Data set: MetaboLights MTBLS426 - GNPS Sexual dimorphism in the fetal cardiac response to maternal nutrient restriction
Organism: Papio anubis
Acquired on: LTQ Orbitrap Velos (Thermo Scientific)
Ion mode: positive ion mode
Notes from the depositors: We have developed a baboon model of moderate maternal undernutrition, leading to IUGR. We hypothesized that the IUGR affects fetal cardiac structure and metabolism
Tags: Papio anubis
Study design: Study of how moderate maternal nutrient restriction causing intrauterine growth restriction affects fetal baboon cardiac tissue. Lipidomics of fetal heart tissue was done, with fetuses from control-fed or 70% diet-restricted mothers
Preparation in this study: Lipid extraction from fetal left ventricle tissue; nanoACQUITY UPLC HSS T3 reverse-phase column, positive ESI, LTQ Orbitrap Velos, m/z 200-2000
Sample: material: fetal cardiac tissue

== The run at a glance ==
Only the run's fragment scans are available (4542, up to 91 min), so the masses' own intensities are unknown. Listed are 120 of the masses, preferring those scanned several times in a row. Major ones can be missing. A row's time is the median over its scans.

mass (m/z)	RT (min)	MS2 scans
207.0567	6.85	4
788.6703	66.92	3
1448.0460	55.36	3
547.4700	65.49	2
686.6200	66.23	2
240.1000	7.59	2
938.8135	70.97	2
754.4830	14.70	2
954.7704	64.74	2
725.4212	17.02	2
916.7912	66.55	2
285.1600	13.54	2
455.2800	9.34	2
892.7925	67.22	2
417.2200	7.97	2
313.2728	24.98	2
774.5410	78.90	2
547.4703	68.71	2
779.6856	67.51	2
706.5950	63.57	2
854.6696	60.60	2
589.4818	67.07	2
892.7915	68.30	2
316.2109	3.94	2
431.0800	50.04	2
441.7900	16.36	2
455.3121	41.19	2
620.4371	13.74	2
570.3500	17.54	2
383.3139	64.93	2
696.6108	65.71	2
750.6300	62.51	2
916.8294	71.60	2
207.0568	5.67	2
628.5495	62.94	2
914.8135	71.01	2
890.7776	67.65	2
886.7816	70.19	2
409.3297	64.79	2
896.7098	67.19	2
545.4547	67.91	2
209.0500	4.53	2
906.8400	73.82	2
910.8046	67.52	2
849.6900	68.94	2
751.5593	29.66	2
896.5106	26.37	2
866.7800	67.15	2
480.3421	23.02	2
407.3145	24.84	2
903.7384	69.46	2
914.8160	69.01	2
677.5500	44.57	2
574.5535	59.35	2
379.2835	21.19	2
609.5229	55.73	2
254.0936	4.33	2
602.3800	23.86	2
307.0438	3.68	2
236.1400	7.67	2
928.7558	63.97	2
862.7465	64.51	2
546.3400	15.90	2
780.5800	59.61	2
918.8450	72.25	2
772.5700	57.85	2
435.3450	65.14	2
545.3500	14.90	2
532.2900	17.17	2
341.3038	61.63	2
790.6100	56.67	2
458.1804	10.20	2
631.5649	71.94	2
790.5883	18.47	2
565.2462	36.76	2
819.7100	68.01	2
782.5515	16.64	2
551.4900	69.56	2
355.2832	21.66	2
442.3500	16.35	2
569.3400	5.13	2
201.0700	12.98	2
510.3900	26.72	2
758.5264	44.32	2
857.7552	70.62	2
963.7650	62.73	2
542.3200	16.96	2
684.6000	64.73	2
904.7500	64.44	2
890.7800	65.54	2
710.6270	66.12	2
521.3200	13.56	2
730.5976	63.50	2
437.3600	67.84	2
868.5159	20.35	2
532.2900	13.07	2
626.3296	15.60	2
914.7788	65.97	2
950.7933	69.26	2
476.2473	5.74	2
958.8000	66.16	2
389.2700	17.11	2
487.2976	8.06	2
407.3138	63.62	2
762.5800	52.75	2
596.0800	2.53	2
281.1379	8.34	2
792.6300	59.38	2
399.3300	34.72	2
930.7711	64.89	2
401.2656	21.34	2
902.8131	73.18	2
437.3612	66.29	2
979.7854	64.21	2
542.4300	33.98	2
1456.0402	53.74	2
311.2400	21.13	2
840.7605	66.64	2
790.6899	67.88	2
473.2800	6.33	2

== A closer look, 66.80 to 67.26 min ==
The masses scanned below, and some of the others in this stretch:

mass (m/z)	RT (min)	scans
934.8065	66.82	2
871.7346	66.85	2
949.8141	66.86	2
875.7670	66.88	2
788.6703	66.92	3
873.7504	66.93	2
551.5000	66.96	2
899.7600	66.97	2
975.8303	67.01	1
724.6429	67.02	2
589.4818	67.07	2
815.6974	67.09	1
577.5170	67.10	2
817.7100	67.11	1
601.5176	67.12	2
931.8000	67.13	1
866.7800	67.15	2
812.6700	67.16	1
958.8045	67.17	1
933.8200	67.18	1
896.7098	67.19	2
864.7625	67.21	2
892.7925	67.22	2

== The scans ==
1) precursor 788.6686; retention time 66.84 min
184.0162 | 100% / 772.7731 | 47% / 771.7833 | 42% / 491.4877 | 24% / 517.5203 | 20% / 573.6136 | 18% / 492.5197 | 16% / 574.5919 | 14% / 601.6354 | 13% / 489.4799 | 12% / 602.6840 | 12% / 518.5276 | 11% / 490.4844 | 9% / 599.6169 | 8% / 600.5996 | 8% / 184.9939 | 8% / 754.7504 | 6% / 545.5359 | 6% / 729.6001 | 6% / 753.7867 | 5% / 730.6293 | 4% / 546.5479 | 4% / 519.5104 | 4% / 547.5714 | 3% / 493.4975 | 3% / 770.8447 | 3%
Ion formula probably C49H90NO6+. This scan alone may not settle the call.

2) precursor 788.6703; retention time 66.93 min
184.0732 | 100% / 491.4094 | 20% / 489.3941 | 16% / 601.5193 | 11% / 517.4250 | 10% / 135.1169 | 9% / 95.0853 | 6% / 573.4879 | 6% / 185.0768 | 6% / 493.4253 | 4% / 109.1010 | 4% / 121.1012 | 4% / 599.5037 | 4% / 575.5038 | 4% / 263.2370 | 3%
By mass alone: 135.1169 C10H15+, 95.0853 C7H11+. No confident formula. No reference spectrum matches.

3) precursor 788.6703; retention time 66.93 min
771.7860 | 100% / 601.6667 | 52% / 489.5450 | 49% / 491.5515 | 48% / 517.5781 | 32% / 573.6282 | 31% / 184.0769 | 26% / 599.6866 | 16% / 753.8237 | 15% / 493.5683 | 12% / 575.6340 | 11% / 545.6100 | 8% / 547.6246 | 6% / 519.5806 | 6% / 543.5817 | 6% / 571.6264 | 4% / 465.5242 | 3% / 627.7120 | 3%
Composition C49H90NO6+; not identified further. This scan alone may not settle the call.

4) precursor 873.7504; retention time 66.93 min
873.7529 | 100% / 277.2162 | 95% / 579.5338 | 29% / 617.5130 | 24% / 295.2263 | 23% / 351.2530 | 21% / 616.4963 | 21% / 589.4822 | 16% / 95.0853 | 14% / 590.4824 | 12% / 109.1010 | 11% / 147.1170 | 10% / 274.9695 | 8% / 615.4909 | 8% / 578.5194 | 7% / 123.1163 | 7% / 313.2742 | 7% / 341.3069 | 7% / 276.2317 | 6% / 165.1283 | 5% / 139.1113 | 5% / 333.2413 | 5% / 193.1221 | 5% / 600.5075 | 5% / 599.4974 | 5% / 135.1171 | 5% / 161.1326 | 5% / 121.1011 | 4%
By mass alone: 147.1170 C11H15+, 135.1171 C10H15+, 123.1163 C9H15+, 109.1010 C8H13+, 95.0853 C7H11+. No confident formula. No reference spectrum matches.

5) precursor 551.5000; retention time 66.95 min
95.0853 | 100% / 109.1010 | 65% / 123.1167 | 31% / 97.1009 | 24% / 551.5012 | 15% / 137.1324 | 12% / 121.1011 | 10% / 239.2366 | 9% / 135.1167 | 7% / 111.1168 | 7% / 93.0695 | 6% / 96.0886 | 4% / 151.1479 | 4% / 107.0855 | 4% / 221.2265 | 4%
Ranked ion formulas (unconfirmed): C35H67O4+, score 0.57. Assuming C35H67O4+: fragments: 239.2366 C16H31O+, 137.1324 C10H17+, 135.1167 C10H15+, 123.1167 C9H15+, 121.1011 C9H13+, 111.1168 C8H15+, 109.1010 C8H13+, 97.1009 C7H13+, 95.0853 C7H11+, 93.0695 C7H9+. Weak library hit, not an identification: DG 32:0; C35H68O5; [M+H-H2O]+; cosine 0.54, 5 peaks. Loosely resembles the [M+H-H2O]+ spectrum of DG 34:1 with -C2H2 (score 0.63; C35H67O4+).

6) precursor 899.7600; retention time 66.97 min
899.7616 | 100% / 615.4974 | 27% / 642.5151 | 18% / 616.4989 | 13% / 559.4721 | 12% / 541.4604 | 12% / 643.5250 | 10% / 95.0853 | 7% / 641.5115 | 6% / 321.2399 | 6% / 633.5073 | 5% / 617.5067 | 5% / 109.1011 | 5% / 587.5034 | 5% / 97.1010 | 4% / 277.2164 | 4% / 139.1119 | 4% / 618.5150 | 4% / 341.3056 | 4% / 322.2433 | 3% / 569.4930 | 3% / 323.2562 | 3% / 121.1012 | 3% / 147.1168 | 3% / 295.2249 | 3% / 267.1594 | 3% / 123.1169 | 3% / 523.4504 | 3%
By mass alone: 147.1168 C11H15+, 139.1119 C9H15O+, 123.1169 C9H15+, 121.1012 C9H13+, 109.1011 C8H13+, 97.1010 C7H13+, 95.0853 C7H11+. No confident formula. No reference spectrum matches.

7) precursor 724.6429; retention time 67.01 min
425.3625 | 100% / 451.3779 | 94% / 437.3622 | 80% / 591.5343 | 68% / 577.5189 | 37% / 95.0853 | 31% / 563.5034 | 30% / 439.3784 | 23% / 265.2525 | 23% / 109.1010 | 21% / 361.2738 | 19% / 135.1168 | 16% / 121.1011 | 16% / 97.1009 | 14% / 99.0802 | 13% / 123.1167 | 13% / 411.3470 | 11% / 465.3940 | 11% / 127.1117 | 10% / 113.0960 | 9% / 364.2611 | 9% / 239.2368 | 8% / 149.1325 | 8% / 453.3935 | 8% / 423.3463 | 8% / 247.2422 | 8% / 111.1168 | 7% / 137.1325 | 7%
Level 3: TG 41:1 | C44H82O6 | [M+NH4]+.
Fragment ions:
95.0853 C7H11+
97.1009 C7H13+
99.0802 C6H11O+
109.1010 C8H13+
111.1168 C8H15+
113.0960 C7H13O+
121.1011 C9H13+
123.1167 C9H15+
127.1117 C8H15O+
135.1168 C10H15+
137.1325 C10H17+
149.1325 C11H17+
239.2368 C16H31O+
247.2422 C18H31+
265.2525 C18H33O+
361.2738 C23H37O3+
411.3470 C25H47O4+
423.3463 C26H47O4+
425.3625 C26H49O4+
437.3622 C27H49O4+
439.3784 C27H51O4+
451.3779 C28H51O4+
453.3935 C28H53O4+
465.3940 C29H53O4+
563.5034 C36H67O4+
577.5189 C37H69O4+
591.5343 C38H71O4+

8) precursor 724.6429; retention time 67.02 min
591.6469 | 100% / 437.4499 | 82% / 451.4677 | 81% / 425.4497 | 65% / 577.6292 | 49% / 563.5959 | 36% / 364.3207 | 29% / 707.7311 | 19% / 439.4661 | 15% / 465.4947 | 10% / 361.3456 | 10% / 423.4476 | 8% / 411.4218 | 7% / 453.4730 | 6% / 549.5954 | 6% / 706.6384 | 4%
Composition C44H86NO6+; not identified further. This scan alone may not settle the call.

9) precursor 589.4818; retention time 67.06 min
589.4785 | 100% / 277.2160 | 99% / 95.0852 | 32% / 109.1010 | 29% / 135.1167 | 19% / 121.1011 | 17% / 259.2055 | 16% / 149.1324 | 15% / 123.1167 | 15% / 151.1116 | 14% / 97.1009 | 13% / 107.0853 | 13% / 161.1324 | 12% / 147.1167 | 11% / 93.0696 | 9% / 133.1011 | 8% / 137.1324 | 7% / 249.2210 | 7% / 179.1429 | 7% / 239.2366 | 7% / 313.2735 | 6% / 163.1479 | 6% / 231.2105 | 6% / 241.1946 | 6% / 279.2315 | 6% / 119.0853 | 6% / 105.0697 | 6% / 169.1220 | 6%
Ion formula probably C37H65O5+.
Fragment ions:
93.0696 C7H9+
95.0852 C7H11+
97.1009 C7H13+
105.0697 C8H9+
107.0853 C8H11+
109.1010 C8H13+
119.0853 C9H11+
121.1011 C9H13+
123.1167 C9H15+
133.1011 C10H13+
135.1167 C10H15+
137.1324 C10H17+
147.1167 C11H15+
149.1324 C11H17+
151.1116 C10H15O+
161.1324 C12H17+
163.1479 C12H19+
169.1220 C10H17O2+
179.1429 C12H19O+
231.2105 C17H27+
239.2366 C16H31O+
241.1946 C18H25+
249.2210 C17H29O+
259.2055 C18H27O+
277.2160 C18H29O2+
279.2315 C18H31O2+
313.2735 C19H37O3+
589.4785 C37H65O5+ precursor

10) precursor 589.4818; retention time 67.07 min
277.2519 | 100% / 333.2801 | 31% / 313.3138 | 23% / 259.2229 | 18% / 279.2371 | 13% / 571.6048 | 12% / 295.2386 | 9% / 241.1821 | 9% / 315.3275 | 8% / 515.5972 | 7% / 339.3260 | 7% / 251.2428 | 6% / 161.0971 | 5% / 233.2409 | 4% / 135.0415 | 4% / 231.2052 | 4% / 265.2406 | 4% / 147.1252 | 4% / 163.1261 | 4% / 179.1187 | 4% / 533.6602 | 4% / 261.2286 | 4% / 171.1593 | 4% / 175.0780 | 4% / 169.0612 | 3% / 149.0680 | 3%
Ion formula probably C37H65O5+. Estimated probability 0.79.
Fragment ions:
277.2519 C19H33O+
333.2801 C22H37O2+
339.3260 C22H43O2+

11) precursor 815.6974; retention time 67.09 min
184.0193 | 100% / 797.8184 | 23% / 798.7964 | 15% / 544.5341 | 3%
Ion formula probably C47H96N2O6P+. This ion alone may not settle the call.

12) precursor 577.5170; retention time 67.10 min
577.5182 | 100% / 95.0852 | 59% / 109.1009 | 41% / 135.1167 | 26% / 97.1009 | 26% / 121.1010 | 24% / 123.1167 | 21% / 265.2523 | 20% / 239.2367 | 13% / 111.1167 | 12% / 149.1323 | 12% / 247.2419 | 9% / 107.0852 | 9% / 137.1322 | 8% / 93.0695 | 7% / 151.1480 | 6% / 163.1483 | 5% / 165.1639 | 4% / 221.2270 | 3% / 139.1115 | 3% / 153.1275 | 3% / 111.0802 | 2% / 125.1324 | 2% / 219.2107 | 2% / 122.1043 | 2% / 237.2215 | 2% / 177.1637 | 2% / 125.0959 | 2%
Composition C37H69O4+; not identified further. Estimated probability 1.00. Class: Glycerolipids.
Fragment ions:
93.0695 C7H9+
95.0852 C7H11+
97.1009 C7H13+
107.0852 C8H11+
109.1009 C8H13+
111.0802 C7H11O+
111.1167 C8H15+
121.1010 C9H13+
123.1167 C9H15+
125.1324 C9H17+
135.1167 C10H15+
137.1322 C10H17+
139.1115 C9H15O+
149.1323 C11H17+
151.1480 C11H19+
153.1275 C10H17O+
163.1483 C12H19+
165.1639 C12H21+
219.2107 C16H27+
221.2270 C16H29+
239.2367 C16H31O+
247.2419 C18H31+
265.2523 C18H33O+
577.5182 C37H69O4+ precursor

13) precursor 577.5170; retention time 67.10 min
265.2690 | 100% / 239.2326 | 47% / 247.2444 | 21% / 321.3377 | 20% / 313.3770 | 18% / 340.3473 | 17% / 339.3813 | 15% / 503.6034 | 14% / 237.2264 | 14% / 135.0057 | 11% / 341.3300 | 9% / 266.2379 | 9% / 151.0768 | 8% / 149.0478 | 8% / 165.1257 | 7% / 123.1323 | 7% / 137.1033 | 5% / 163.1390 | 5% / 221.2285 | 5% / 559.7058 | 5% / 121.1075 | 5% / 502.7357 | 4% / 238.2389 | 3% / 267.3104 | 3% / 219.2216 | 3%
Composition C37H69O4+; not identified further. This scan alone may not settle the call. Some main peaks are unassigned, so the spectrum may be mixed.

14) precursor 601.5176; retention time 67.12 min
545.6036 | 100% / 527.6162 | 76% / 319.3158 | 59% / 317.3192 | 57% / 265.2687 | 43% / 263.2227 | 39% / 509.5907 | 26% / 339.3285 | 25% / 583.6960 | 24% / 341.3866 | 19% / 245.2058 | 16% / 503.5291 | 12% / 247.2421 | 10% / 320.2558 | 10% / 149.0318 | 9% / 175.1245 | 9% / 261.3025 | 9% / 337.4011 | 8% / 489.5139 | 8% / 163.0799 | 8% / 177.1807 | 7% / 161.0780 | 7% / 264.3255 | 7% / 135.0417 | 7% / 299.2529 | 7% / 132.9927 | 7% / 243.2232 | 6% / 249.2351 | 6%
Ion formula probably C39H69O4+. This scan alone may not settle the call. Some main peaks are unassigned, so the spectrum may be mixed.

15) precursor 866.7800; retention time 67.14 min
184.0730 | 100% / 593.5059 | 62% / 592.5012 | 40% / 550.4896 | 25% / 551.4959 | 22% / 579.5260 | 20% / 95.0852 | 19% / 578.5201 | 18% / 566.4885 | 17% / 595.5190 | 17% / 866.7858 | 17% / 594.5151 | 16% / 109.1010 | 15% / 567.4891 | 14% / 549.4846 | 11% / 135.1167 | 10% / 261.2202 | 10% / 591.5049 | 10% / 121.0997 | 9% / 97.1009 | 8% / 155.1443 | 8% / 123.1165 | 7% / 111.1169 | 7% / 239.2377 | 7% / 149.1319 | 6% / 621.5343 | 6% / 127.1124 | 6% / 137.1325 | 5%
By mass alone: 149.1319 C11H17+, 137.1325 C10H17+, 135.1167 C10H15+, 127.1124 C8H15O+, 123.1165 C9H15+, 111.1169 C8H15+, 109.1010 C8H13+, 97.1009 C7H13+, 95.0852 C7H11+. No confident formula. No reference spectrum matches.

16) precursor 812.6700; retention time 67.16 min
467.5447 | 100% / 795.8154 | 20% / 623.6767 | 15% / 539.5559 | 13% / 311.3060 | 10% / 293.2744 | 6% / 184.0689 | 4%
Ion formula probably C51H90NO6+. This scan alone may not settle the call.

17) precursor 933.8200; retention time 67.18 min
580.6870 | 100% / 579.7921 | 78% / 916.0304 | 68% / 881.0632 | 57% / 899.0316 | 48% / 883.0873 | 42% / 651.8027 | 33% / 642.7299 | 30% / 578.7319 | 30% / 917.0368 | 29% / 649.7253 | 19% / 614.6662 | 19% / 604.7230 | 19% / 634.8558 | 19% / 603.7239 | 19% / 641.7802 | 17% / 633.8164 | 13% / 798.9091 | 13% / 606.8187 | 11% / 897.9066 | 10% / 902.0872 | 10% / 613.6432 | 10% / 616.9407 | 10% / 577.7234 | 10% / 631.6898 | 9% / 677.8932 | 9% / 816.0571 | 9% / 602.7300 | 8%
Ion formula probably C57H109N2O7+. This ion alone may not settle the call.

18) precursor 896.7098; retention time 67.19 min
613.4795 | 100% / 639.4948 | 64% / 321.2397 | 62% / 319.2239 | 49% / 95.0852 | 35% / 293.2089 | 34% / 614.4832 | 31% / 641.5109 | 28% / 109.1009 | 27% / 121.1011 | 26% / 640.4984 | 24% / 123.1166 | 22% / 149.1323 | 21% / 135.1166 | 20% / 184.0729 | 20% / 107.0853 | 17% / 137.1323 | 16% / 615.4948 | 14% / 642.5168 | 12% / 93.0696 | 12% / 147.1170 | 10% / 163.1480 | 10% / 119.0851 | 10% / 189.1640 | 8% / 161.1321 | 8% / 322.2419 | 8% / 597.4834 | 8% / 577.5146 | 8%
By mass alone: 163.1480 C12H19+, 161.1321 C12H17+, 149.1323 C11H17+, 147.1170 C11H15+, 137.1323 C10H17+, 135.1166 C10H15+, 123.1166 C9H15+, 121.1011 C9H13+, 119.0851 C9H11+, 109.1009 C8H13+, 107.0853 C8H11+, 95.0852 C7H11+, 93.0696 C7H9+. No confident formula. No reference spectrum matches.

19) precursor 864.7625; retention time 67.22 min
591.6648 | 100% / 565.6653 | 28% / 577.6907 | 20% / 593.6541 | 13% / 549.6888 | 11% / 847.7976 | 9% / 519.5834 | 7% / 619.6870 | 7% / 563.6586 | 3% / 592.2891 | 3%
Ion formula probably C53H102NO7+. Estimated probability 0.89. Class: Glycerolipids. This scan alone may not settle the call.
Fragment ions:
519.5834 C37H75+

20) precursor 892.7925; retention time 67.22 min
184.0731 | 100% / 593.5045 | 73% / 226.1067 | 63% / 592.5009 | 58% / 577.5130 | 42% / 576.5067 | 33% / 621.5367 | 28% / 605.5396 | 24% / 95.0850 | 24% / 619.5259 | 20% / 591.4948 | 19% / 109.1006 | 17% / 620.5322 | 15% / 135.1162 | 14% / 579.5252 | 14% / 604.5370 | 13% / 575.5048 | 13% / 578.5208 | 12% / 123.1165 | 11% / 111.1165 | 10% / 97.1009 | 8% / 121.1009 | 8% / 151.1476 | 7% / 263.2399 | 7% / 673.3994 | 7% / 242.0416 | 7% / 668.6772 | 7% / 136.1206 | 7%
By mass alone: 151.1476 C11H19+, 135.1162 C10H15+, 123.1165 C9H15+, 121.1009 C9H13+, 111.1165 C8H15+, 109.1006 C8H13+, 97.1009 C7H13+, 95.0850 C7H11+. No confident formula. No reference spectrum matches.

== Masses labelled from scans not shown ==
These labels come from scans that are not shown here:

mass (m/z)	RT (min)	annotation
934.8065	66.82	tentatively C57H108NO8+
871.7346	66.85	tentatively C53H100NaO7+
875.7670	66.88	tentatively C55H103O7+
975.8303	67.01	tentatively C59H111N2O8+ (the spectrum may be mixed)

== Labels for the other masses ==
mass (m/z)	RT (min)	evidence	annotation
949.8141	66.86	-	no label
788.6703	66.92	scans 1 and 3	tentatively C49H90NO6+
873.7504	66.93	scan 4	no label
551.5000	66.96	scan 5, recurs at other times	no label (perhaps background, or a peak's tail)
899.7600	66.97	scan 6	no label
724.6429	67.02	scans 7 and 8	TG 41:1, C44H82O6 [M+NH4]+
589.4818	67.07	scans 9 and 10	tentatively C37H65O5+
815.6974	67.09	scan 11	tentatively C47H96N2O6P+
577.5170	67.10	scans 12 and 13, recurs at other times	C37H69O4+ (perhaps background, or a peak's tail)
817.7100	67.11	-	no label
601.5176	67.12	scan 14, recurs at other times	tentatively C39H69O4+ (the spectrum may be mixed) (perhaps background, or a peak's tail)
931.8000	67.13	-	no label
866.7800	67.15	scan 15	no label
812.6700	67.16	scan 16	tentatively C51H90NO6+
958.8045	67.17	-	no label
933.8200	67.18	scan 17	tentatively C57H109N2O7+
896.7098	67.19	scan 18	no label
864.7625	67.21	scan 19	tentatively C53H102NO7+
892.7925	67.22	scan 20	no label